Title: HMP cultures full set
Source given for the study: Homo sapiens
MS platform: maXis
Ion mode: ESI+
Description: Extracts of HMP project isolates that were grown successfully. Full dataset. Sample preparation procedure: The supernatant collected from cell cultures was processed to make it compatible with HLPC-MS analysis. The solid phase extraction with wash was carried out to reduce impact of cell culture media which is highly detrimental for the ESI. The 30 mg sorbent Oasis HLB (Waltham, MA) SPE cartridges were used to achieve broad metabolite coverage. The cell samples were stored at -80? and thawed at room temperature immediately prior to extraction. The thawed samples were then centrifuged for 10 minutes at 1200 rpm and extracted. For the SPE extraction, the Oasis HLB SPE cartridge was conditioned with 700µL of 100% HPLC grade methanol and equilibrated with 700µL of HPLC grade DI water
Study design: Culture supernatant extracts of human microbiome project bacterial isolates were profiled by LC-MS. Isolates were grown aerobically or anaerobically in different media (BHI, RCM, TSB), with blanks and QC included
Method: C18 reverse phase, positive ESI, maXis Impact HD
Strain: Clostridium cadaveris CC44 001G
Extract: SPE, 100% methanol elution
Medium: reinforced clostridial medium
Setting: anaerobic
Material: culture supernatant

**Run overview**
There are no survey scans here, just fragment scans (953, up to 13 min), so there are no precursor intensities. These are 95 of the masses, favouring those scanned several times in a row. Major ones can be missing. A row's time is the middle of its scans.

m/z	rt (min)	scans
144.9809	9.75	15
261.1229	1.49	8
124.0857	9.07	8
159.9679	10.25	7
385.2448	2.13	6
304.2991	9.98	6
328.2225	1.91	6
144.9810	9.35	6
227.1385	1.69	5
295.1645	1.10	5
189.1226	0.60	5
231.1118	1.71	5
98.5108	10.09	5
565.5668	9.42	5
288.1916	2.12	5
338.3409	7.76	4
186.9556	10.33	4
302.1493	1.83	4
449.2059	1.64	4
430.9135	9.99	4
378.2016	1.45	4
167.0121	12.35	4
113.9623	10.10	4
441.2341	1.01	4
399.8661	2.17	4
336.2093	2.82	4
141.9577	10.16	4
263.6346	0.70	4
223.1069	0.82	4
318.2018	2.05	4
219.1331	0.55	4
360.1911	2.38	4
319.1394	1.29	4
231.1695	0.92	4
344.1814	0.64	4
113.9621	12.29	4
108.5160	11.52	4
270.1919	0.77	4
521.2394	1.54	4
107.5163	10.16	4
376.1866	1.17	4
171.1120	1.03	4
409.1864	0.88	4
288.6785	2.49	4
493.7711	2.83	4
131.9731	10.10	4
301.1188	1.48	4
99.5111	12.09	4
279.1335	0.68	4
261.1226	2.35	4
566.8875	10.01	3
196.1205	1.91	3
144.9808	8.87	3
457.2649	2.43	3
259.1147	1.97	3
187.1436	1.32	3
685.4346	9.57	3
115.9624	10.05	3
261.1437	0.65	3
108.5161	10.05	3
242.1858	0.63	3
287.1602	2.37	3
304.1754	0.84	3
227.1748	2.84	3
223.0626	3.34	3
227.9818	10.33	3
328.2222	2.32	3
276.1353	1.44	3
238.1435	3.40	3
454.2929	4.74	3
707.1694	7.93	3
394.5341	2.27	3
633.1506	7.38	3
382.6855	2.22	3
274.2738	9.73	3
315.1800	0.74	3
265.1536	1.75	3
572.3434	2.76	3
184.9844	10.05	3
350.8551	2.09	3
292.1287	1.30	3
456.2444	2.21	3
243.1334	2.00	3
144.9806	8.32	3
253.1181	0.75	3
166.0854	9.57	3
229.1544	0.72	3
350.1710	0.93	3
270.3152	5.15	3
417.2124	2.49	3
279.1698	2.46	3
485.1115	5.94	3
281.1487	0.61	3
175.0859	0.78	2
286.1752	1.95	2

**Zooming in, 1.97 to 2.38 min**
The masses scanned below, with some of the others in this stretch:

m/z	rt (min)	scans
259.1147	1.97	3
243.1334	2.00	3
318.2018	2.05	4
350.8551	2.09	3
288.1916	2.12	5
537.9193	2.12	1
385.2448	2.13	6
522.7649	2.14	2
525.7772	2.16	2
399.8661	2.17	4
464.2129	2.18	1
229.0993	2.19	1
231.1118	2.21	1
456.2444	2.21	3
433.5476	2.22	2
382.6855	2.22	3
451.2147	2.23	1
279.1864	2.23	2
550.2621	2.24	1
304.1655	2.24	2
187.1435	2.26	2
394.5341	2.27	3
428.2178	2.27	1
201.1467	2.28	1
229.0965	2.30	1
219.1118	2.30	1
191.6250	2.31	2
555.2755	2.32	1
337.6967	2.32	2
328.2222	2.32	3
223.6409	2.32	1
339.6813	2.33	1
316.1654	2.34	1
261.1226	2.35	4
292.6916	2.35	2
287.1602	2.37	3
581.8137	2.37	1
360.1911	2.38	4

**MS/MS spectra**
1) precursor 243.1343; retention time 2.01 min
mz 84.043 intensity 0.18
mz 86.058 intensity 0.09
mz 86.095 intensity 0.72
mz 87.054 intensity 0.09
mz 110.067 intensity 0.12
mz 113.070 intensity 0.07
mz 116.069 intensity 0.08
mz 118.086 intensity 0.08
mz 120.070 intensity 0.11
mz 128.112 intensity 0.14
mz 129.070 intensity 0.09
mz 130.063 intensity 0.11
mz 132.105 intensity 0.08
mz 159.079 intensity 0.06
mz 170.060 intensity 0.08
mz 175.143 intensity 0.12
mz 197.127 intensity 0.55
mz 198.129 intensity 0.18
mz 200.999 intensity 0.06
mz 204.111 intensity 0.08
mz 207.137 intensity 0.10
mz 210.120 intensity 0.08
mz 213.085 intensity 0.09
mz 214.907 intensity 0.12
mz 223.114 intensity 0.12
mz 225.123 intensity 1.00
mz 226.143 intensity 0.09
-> Ion C11H19N2O4+, likely [M+H]+ of C11H18N2O4; structure open. Class: Carboxylic acids and derivatives.
Peaks:
  m/z 84.043 C4H6NO+ (C7H13NO3 lost)
  m/z 86.095 C5H12N+ (C6H7NO4 lost)
  m/z 87.054 C3H7N2O+ (C8H12O3 lost)
  m/z 113.070 C5H9N2O+ (C6H10O3 lost)
  m/z 116.069 C5H10NO2+ (C6H9NO2 lost)
  m/z 118.086 C5H12NO2+ (C6H7NO2 lost)
  m/z 129.070 C10H9+
  m/z 197.127 C10H17N2O2+ (CH2O2 lost)
  m/z 213.085 C9H13N2O4+ (C2H6 lost)
  m/z 225.123 C11H17N2O3+ (H2O lost)
Possible structures for C11H18N2O4 [M+H]+ (probability):
  20% Pyroglutamylleucine, CC(C)CC(NC(=O)C1CCC(=O)N1)C(=O)O
  6% PyroglutamylIsoleucine, CCC(C)C(NC(=O)C1CCC(=O)N1)C(=O)O
  4% 2-[(5-oxopyrrolidine-2-carbonyl)amino]hexanoic acid, CCCCC(NC(=O)C1CCC(=O)N1)C(=O)O
  70% none of these

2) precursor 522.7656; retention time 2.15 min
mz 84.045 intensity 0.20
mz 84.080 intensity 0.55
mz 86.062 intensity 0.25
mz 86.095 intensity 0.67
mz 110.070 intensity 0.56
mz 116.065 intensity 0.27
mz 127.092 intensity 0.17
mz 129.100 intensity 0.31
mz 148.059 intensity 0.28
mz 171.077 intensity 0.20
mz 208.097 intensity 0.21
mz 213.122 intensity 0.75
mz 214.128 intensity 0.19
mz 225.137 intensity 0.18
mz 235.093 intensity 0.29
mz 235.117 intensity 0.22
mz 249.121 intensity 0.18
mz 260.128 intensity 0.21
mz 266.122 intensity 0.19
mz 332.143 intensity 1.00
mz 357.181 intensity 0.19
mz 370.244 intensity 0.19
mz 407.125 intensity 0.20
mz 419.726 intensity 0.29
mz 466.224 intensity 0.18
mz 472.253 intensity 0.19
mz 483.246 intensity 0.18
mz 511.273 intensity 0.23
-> Fragments with one fitting formula: 86.095 C5H12N+, 84.080 C5H10N+. Often a marker: 86.095 (leucine or isoleucine immonium), 84.080 (lysine or pipecolate immonium); isomers are possible.

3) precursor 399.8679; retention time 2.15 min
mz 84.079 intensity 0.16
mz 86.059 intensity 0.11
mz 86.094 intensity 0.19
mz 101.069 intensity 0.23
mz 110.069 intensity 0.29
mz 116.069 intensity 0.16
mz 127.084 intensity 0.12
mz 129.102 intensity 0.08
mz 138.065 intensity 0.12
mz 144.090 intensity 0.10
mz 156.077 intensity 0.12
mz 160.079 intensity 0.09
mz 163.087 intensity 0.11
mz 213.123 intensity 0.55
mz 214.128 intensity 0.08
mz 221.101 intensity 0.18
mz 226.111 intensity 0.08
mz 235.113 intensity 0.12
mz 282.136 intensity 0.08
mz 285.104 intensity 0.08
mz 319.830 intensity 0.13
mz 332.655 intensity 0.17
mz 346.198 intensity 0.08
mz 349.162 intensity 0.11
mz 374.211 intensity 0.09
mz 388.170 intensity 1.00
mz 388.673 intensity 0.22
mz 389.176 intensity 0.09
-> Fragments with one fitting formula: 116.069 C5H10NO2+, 101.069 C4H9N2O+, 86.059 C4H8NO+.

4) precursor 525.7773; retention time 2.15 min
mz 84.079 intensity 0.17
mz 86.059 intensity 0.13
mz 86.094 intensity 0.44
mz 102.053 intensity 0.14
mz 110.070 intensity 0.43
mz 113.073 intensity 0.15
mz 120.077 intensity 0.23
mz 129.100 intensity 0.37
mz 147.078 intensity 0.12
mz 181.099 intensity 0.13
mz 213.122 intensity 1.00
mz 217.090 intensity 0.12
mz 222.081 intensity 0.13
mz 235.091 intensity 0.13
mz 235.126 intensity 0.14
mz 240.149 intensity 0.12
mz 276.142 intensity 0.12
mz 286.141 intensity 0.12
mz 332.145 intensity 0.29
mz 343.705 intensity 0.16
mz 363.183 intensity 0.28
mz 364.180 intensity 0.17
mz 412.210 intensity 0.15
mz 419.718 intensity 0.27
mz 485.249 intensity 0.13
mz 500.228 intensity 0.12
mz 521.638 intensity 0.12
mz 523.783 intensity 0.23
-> Fragments with one fitting formula: 102.053 C4H8NO2+, 86.059 C4H8NO+, 84.079 C5H10N+. Often a marker: 84.079 (lysine or pipecolate immonium); isomers are possible.

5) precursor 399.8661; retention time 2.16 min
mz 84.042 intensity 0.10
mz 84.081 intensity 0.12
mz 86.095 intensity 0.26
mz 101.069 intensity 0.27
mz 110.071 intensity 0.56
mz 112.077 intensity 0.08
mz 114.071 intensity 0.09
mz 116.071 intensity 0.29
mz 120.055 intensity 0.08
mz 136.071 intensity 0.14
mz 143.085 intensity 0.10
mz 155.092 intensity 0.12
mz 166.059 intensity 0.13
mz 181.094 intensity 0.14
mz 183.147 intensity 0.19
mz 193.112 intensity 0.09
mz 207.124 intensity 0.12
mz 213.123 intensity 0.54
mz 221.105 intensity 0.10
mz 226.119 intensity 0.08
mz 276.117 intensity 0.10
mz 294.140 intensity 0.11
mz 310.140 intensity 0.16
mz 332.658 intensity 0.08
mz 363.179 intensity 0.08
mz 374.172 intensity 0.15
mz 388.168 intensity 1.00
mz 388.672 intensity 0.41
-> Fragments with one fitting formula: 143.085 C11H11+, 116.071 C5H10NO2+, 101.069 C4H9N2O+, 86.095 C5H12N+, 84.081 C5H10N+. Often a marker: 86.095 (leucine or isoleucine immonium); isomers are possible.

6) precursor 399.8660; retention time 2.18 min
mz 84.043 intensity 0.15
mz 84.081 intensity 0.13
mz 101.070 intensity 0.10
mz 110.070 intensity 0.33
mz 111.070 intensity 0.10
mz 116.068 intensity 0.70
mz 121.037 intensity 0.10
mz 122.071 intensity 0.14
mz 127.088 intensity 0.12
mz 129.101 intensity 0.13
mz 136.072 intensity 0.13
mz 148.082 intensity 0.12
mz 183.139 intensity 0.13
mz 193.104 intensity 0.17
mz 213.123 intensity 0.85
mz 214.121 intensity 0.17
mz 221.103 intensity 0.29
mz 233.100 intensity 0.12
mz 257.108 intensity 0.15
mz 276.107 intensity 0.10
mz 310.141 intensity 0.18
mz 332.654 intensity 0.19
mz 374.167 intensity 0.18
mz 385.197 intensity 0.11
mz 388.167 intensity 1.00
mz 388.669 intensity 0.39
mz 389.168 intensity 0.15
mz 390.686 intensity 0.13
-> Fragments with one fitting formula: 101.070 C4H9N2O+, 84.081 C5H10N+, 84.043 C4H6NO+.

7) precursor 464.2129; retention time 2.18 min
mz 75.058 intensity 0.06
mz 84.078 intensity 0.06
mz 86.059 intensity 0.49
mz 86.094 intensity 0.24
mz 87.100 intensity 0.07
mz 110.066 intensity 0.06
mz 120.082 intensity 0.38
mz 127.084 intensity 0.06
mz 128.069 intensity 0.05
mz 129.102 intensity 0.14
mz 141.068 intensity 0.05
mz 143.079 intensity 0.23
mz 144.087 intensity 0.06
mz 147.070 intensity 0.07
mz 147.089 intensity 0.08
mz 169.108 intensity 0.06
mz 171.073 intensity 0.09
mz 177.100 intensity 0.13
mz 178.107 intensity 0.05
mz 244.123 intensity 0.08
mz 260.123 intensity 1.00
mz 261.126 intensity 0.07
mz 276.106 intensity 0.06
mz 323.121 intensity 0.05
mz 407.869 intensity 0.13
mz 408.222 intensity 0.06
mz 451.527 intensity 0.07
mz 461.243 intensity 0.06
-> Ion C21H30N5O7+, likely [M+H]+ of C21H29N5O7; structure open. Class: Carboxylic acids and derivatives.
Peaks:
  m/z 86.059 C4H8NO+
  m/z 128.069 C6H10NO2+
  m/z 129.102 C6H13N2O+
  m/z 169.108 C7H13N4O+
  m/z 177.100 C10H13N2O+
  m/z 244.123 C5H18N5O6+
  m/z 260.123 C10H18N3O5+
  m/z 323.121 C15H19N2O6+ (C6H11N3O lost)
  m/z 408.222 C19H30N5O5+ (C2O2 lost)
Possible structures for C21H29N5O7 [M+H]+ (probability):
  18% CC(NC(=O)CNC(=O)C1CC(O)CN1C(=O)C(Cc1ccccc1)NC(=O)CN)C(=O)O (in silico)
  82% none of these

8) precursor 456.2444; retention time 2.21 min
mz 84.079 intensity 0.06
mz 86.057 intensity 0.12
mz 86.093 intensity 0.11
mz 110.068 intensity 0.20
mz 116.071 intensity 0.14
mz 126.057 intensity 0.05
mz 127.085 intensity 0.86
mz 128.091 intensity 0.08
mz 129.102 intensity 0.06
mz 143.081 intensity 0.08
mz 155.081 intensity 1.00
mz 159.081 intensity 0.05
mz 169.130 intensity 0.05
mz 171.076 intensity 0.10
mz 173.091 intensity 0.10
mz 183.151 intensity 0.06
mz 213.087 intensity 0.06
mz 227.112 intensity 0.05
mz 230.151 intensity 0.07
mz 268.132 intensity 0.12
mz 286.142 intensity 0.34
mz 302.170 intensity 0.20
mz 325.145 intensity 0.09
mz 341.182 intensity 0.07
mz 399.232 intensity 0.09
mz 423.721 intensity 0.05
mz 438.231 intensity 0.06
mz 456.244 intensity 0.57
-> Ion C20H34N5O7+, likely [M+H]+ of C20H33N5O7; structure open.
Peaks:
  m/z 127.085 C6H11N2O+
  m/z 129.102 C6H13N2O+
  m/z 143.081 C6H11N2O2+
  m/z 155.081 C7H11N2O2+
  m/z 171.076 C7H11N2O3+
  m/z 173.091 C7H13N2O3+
  m/z 213.087 C9H13N2O4+
  m/z 230.151 C15H20NO+
  m/z 268.132 C17H18NO2+
  m/z 286.142 C17H20NO3+
  m/z 438.231 C20H32N5O6+ (H2O lost)
  m/z 456.244 C20H34N5O7+ precursor

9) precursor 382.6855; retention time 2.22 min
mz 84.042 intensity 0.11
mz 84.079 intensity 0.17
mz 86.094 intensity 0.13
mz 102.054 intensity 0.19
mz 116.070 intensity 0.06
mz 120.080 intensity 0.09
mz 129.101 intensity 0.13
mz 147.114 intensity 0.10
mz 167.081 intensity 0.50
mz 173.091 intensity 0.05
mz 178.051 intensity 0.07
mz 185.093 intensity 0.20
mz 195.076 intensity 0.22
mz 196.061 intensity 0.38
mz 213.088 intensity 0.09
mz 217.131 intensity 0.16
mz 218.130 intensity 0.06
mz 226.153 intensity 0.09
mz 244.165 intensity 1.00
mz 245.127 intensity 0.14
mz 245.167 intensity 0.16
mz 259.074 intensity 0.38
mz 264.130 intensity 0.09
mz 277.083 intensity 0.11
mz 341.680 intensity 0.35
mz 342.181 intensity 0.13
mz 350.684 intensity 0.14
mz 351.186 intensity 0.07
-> Fragments with one fitting formula: 120.080 C8H10N+, 116.070 C5H10NO2+, 102.054 C4H8NO2+, 84.079 C5H10N+. Often a marker: 84.079 (lysine or pipecolate immonium); isomers are possible.

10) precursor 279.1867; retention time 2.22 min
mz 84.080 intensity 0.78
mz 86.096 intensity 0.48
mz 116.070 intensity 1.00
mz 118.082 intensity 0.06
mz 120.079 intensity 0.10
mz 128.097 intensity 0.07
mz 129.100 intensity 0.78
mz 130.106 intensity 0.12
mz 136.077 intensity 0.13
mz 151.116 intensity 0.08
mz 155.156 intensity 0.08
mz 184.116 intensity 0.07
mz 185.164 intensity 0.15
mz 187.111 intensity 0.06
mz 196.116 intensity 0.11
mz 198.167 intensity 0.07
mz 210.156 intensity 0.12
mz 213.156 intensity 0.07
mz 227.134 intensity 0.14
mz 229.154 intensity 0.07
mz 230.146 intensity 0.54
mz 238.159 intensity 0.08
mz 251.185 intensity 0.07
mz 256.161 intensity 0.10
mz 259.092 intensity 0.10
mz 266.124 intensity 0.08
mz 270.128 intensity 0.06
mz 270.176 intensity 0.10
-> Fragments with one fitting formula: 86.096 C5H12N+, 84.080 C5H10N+. Often a marker: 86.096 (leucine or isoleucine immonium), 84.080 (lysine or pipecolate immonium); isomers are possible.

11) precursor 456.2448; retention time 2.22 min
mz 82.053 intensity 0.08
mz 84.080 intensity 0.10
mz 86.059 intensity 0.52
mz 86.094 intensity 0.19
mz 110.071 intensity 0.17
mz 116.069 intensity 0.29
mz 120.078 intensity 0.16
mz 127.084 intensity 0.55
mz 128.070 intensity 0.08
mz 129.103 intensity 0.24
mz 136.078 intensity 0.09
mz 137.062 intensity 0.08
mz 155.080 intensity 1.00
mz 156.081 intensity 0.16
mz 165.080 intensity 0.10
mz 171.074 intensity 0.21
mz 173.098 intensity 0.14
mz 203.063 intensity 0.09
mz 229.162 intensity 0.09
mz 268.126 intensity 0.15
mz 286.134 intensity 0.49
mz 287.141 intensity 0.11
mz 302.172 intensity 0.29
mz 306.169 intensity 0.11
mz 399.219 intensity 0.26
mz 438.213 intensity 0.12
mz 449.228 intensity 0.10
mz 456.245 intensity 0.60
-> Ion C20H34N5O7+, likely [M+H]+ of C20H33N5O7; structure open. This scan alone may not settle the call.
Peaks:
  m/z 84.080 C5H10N+
  m/z 86.059 C4H8NO+
  m/z 110.071 C5H8N3+
  m/z 116.069 C5H10NO2+
  m/z 128.070 C6H10NO2+
  m/z 155.080 C7H11N2O2+
  m/z 171.074 C5H9N5O2+•
  m/z 268.126 C12H18N3O4+ (C8H16N2O3 lost)
  m/z 286.134 C7H20N5O7+ (C13H14 lost)
  m/z 302.172 C18H24NO3+ (C2H10N4O4 lost)
  m/z 399.219 C18H31N4O6+ (C2H3NO lost)
  m/z 456.245 C20H34N5O7+ precursor

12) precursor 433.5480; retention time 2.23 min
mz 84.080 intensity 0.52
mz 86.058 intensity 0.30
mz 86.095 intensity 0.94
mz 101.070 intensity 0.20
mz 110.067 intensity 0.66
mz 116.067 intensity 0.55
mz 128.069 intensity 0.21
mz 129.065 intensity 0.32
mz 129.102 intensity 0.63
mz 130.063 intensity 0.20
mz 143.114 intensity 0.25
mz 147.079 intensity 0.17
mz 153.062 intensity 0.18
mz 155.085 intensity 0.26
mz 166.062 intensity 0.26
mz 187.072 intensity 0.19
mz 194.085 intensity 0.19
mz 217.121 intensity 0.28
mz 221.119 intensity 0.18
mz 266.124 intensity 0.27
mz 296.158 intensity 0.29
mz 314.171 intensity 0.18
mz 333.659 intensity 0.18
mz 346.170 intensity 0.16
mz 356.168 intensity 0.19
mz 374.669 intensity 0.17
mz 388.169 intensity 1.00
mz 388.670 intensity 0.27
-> Fragments with one fitting formula: 155.085 C12H11+, 129.102 C6H13N2O+, 101.070 C4H9N2O+, 86.095 C5H12N+, 84.080 C5H10N+. Often a marker: 86.095 (leucine or isoleucine immonium), 84.080 (lysine or pipecolate immonium); isomers are possible.

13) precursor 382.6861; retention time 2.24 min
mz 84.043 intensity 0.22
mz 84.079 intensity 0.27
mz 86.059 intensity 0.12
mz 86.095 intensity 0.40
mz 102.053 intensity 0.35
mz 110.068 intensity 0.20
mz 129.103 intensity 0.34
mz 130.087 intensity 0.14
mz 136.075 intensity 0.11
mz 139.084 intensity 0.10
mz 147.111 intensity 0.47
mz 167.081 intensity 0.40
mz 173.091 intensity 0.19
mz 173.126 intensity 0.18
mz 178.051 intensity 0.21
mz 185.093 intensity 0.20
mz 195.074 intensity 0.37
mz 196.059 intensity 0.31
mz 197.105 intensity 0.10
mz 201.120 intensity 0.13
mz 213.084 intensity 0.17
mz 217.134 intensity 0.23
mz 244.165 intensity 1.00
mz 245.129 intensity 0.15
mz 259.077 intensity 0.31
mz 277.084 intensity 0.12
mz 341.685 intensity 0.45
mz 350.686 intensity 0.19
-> Fragments with one fitting formula: 147.111 C6H15N2O2+, 102.053 C4H8NO2+, 86.095 C5H12N+, 86.059 C4H8NO+, 84.079 C5H10N+. Often a marker: 86.095 (leucine or isoleucine immonium), 84.079 (lysine or pipecolate immonium); isomers are possible.

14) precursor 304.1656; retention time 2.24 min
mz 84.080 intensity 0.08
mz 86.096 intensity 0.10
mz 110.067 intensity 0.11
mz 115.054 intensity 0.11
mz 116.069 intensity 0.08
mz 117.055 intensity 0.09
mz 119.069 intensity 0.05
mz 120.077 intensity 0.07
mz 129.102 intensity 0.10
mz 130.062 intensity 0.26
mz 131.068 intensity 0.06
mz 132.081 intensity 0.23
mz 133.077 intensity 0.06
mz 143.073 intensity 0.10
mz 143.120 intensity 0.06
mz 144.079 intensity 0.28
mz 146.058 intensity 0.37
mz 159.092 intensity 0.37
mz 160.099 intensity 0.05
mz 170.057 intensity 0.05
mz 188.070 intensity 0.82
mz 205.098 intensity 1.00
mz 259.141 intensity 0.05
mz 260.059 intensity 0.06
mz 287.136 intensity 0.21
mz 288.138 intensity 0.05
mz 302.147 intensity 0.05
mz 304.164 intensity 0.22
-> Ion formula C16H22N3O3+; adduct and structure open. Class: Carboxylic acids and derivatives.
Peaks:
  m/z 84.080 C5H10N+
  m/z 86.096 C5H12N+
  m/z 115.054 C9H7+ (C7H15N3O3 lost)
  m/z 116.069 C5H10NO2+ (C11H12N2O lost)
  m/z 119.069 C5H11O3+ (C11H11N3 lost)
  m/z 129.102 C6H13N2O+ (C10H9NO2 lost)
  m/z 144.079 C10H10N+ (C6H12N2O3 lost)
  m/z 146.058 C9H8NO+ (C7H14N2O2 lost)
  m/z 159.092 C10H11N2+ (C6H11NO3 lost)
  m/z 188.070 C11H10NO2+ (C5H12N2O lost)
  m/z 259.141 C15H19N2O2+ (CH3NO lost)
  m/z 287.136 C16H19N2O3+ (NH3 lost)
  m/z 304.164 C16H22N3O3+ precursor

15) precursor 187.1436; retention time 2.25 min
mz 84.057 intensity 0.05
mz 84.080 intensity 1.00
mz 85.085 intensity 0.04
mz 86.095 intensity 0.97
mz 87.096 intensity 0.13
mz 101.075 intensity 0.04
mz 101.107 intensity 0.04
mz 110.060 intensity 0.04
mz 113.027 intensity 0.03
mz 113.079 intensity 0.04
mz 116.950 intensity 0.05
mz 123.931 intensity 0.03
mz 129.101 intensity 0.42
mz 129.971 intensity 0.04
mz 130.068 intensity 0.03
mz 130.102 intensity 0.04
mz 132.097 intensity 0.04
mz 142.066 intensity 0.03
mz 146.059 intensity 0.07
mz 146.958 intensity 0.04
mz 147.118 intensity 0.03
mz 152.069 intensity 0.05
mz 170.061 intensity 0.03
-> Ion C9H19N2O2+, likely [M+H]+ of C9H18N2O2; structure open.
Peaks:
  m/z 84.080 C5H10N+ (C4H9NO2 lost)
  m/z 86.095 C5H12N+ (C4H7NO2 lost)
  m/z 101.107 C5H13N2+ (C4H6O2 lost)
  m/z 129.101 C6H13N2O+ (C3H6O lost)

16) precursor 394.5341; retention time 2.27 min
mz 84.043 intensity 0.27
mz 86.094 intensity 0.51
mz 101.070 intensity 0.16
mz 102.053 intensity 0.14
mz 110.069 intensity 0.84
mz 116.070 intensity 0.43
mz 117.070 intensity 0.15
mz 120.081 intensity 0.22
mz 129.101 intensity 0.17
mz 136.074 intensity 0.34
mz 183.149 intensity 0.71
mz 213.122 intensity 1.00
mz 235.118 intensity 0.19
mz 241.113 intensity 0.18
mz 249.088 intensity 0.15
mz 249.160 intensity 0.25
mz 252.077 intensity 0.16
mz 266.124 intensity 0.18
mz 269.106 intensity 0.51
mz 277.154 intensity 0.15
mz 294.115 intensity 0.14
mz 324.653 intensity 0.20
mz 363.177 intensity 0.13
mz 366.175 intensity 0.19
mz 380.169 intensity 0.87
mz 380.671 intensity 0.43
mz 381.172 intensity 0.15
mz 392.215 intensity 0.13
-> Fragments with one fitting formula: 120.081 C8H10N+, 116.070 C5H10NO2+, 101.070 C4H9N2O+. Often a marker: 120.081 (phenylalanine immonium); isomers are possible.

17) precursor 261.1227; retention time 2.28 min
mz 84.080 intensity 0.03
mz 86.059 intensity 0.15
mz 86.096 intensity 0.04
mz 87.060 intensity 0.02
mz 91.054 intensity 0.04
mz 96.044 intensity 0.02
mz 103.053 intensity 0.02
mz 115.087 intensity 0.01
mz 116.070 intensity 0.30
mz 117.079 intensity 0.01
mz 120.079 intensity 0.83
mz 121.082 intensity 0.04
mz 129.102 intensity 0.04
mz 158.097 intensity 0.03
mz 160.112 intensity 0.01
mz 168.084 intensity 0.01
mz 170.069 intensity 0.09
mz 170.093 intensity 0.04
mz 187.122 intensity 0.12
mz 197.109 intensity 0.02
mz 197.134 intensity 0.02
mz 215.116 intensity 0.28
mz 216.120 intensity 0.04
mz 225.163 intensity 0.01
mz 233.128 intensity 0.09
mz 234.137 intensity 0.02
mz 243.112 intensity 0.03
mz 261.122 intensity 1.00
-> [M+H]+ of C14H16N2O3; probably cyclo(-L-Phe-D-6-Hyp), O=C1C(Cc2ccccc2)N=C(O)C2(O)CCCN12 or a near isomer. Class: Carboxylic acids and derivatives.
Peaks:
  m/z 86.059 C4H8NO+ (C10H9NO2 lost)
  m/z 86.096 C5H12N+ (C9H5NO3 lost)
  m/z 91.054 C7H7+ (C7H10N2O3 lost)
  m/z 116.070 C5H10NO2+ (C9H7NO lost)
  m/z 120.079 C8H10N+ (C6H7NO3 lost)
  m/z 129.102 C6H13N2O+ (C8H4O2 lost)
  m/z 187.122 C12H15N2+ (C2H2O3 lost)
  m/z 215.116 C13H15N2O+ (CH2O2 lost)
  m/z 233.128 C13H17N2O2+ (CO lost)
  m/z 261.122 C14H17N2O3+ precursor

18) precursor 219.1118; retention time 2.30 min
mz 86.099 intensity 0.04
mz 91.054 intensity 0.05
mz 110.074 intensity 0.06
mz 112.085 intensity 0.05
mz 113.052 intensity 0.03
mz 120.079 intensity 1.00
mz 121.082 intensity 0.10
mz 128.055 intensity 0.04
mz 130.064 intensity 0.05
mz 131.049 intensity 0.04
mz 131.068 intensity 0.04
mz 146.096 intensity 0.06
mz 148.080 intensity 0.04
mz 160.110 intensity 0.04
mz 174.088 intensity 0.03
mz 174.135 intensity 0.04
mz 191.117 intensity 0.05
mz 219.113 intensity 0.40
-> Ion formula C12H15N2O2+; adduct and structure open. Class: Carboxylic acids and derivatives.
Peaks:
  m/z 91.054 C7H7+ (C5H8N2O2 lost)
  m/z 120.079 C8H10N+ (C4H5NO2 lost)
  m/z 130.064 C9H8N+ (C3H7NO2 lost)
  m/z 131.049 C9H7O+ (C3H8N2O lost)
  m/z 146.096 C10H12N+ (C2H3NO2 lost)
  m/z 191.117 C11H15N2O+ (CO lost)
  m/z 219.113 C12H15N2O2+ precursor
Possible structures for C12H14N2O2 [M+H]+ (probability):
  46% Cyclo(L-Phe-Ala), CC1NC(=O)C(Cc2ccccc2)NC1=O
  54% none of these

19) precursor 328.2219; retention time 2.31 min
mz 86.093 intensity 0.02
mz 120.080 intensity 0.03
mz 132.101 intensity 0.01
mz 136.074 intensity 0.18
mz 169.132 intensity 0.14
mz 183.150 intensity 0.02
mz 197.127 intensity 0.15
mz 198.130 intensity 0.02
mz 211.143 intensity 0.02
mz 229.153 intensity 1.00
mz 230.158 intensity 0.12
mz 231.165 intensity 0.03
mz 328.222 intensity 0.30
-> Ion C16H30N3O4+, likely [M+H]+ of C16H29N3O4; structure open. Class: Carboxylic acids and derivatives.
Peaks:
  m/z 136.074 C8H10NO+ (C8H20N2O3 lost)
  m/z 169.132 C9H17N2O+ (C7H13NO3 lost)
  m/z 197.127 C10H17N2O2+ (C6H13NO2 lost)
  m/z 229.153 C11H21N2O3+ (C5H9NO lost)
  m/z 328.222 C16H30N3O4+ precursor
Possible structures for C16H29N3O4 [M+H]+ (probability):
  44% Diprotin B, CC(C)CC(NC(=O)C1CCCN1C(=O)C(N)C(C)C)C(=O)O
  30% CCC(C)C(NC(=O)C1CCCN1C(=O)C(N)C(C)C)C(=O)O
  26% none of these

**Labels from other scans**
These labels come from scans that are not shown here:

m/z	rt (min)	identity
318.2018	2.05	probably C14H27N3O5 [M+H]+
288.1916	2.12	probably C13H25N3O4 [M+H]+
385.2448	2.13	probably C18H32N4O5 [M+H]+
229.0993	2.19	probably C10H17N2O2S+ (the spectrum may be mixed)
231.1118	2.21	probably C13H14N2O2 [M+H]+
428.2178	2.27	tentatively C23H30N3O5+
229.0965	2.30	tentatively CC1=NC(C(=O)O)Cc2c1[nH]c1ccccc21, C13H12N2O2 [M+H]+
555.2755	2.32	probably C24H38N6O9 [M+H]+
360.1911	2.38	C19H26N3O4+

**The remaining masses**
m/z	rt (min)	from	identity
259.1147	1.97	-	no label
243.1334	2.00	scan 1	probably C11H18N2O4 [M+H]+
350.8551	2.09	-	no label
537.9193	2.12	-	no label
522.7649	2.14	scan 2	no label
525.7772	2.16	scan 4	no label
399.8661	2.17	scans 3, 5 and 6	no label
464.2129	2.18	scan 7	probably C21H29N5O7 [M+H]+
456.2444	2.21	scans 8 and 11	probably C20H33N5O7 [M+H]+
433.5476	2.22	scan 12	no label
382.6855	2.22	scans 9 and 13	no label
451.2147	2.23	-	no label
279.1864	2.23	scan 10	no label
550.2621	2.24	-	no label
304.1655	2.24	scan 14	C16H22N3O3+
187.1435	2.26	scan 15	probably C9H18N2O2 [M+H]+
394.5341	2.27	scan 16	no label
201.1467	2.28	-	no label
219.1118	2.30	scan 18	C12H15N2O2+
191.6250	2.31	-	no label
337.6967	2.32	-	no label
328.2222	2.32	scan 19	probably C16H29N3O4 [M+H]+
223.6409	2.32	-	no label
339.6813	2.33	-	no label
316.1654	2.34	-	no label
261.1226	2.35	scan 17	likely cyclo(-L-Phe-D-6-Hyp) or an isomer, C14H16N2O3 [M+H]+
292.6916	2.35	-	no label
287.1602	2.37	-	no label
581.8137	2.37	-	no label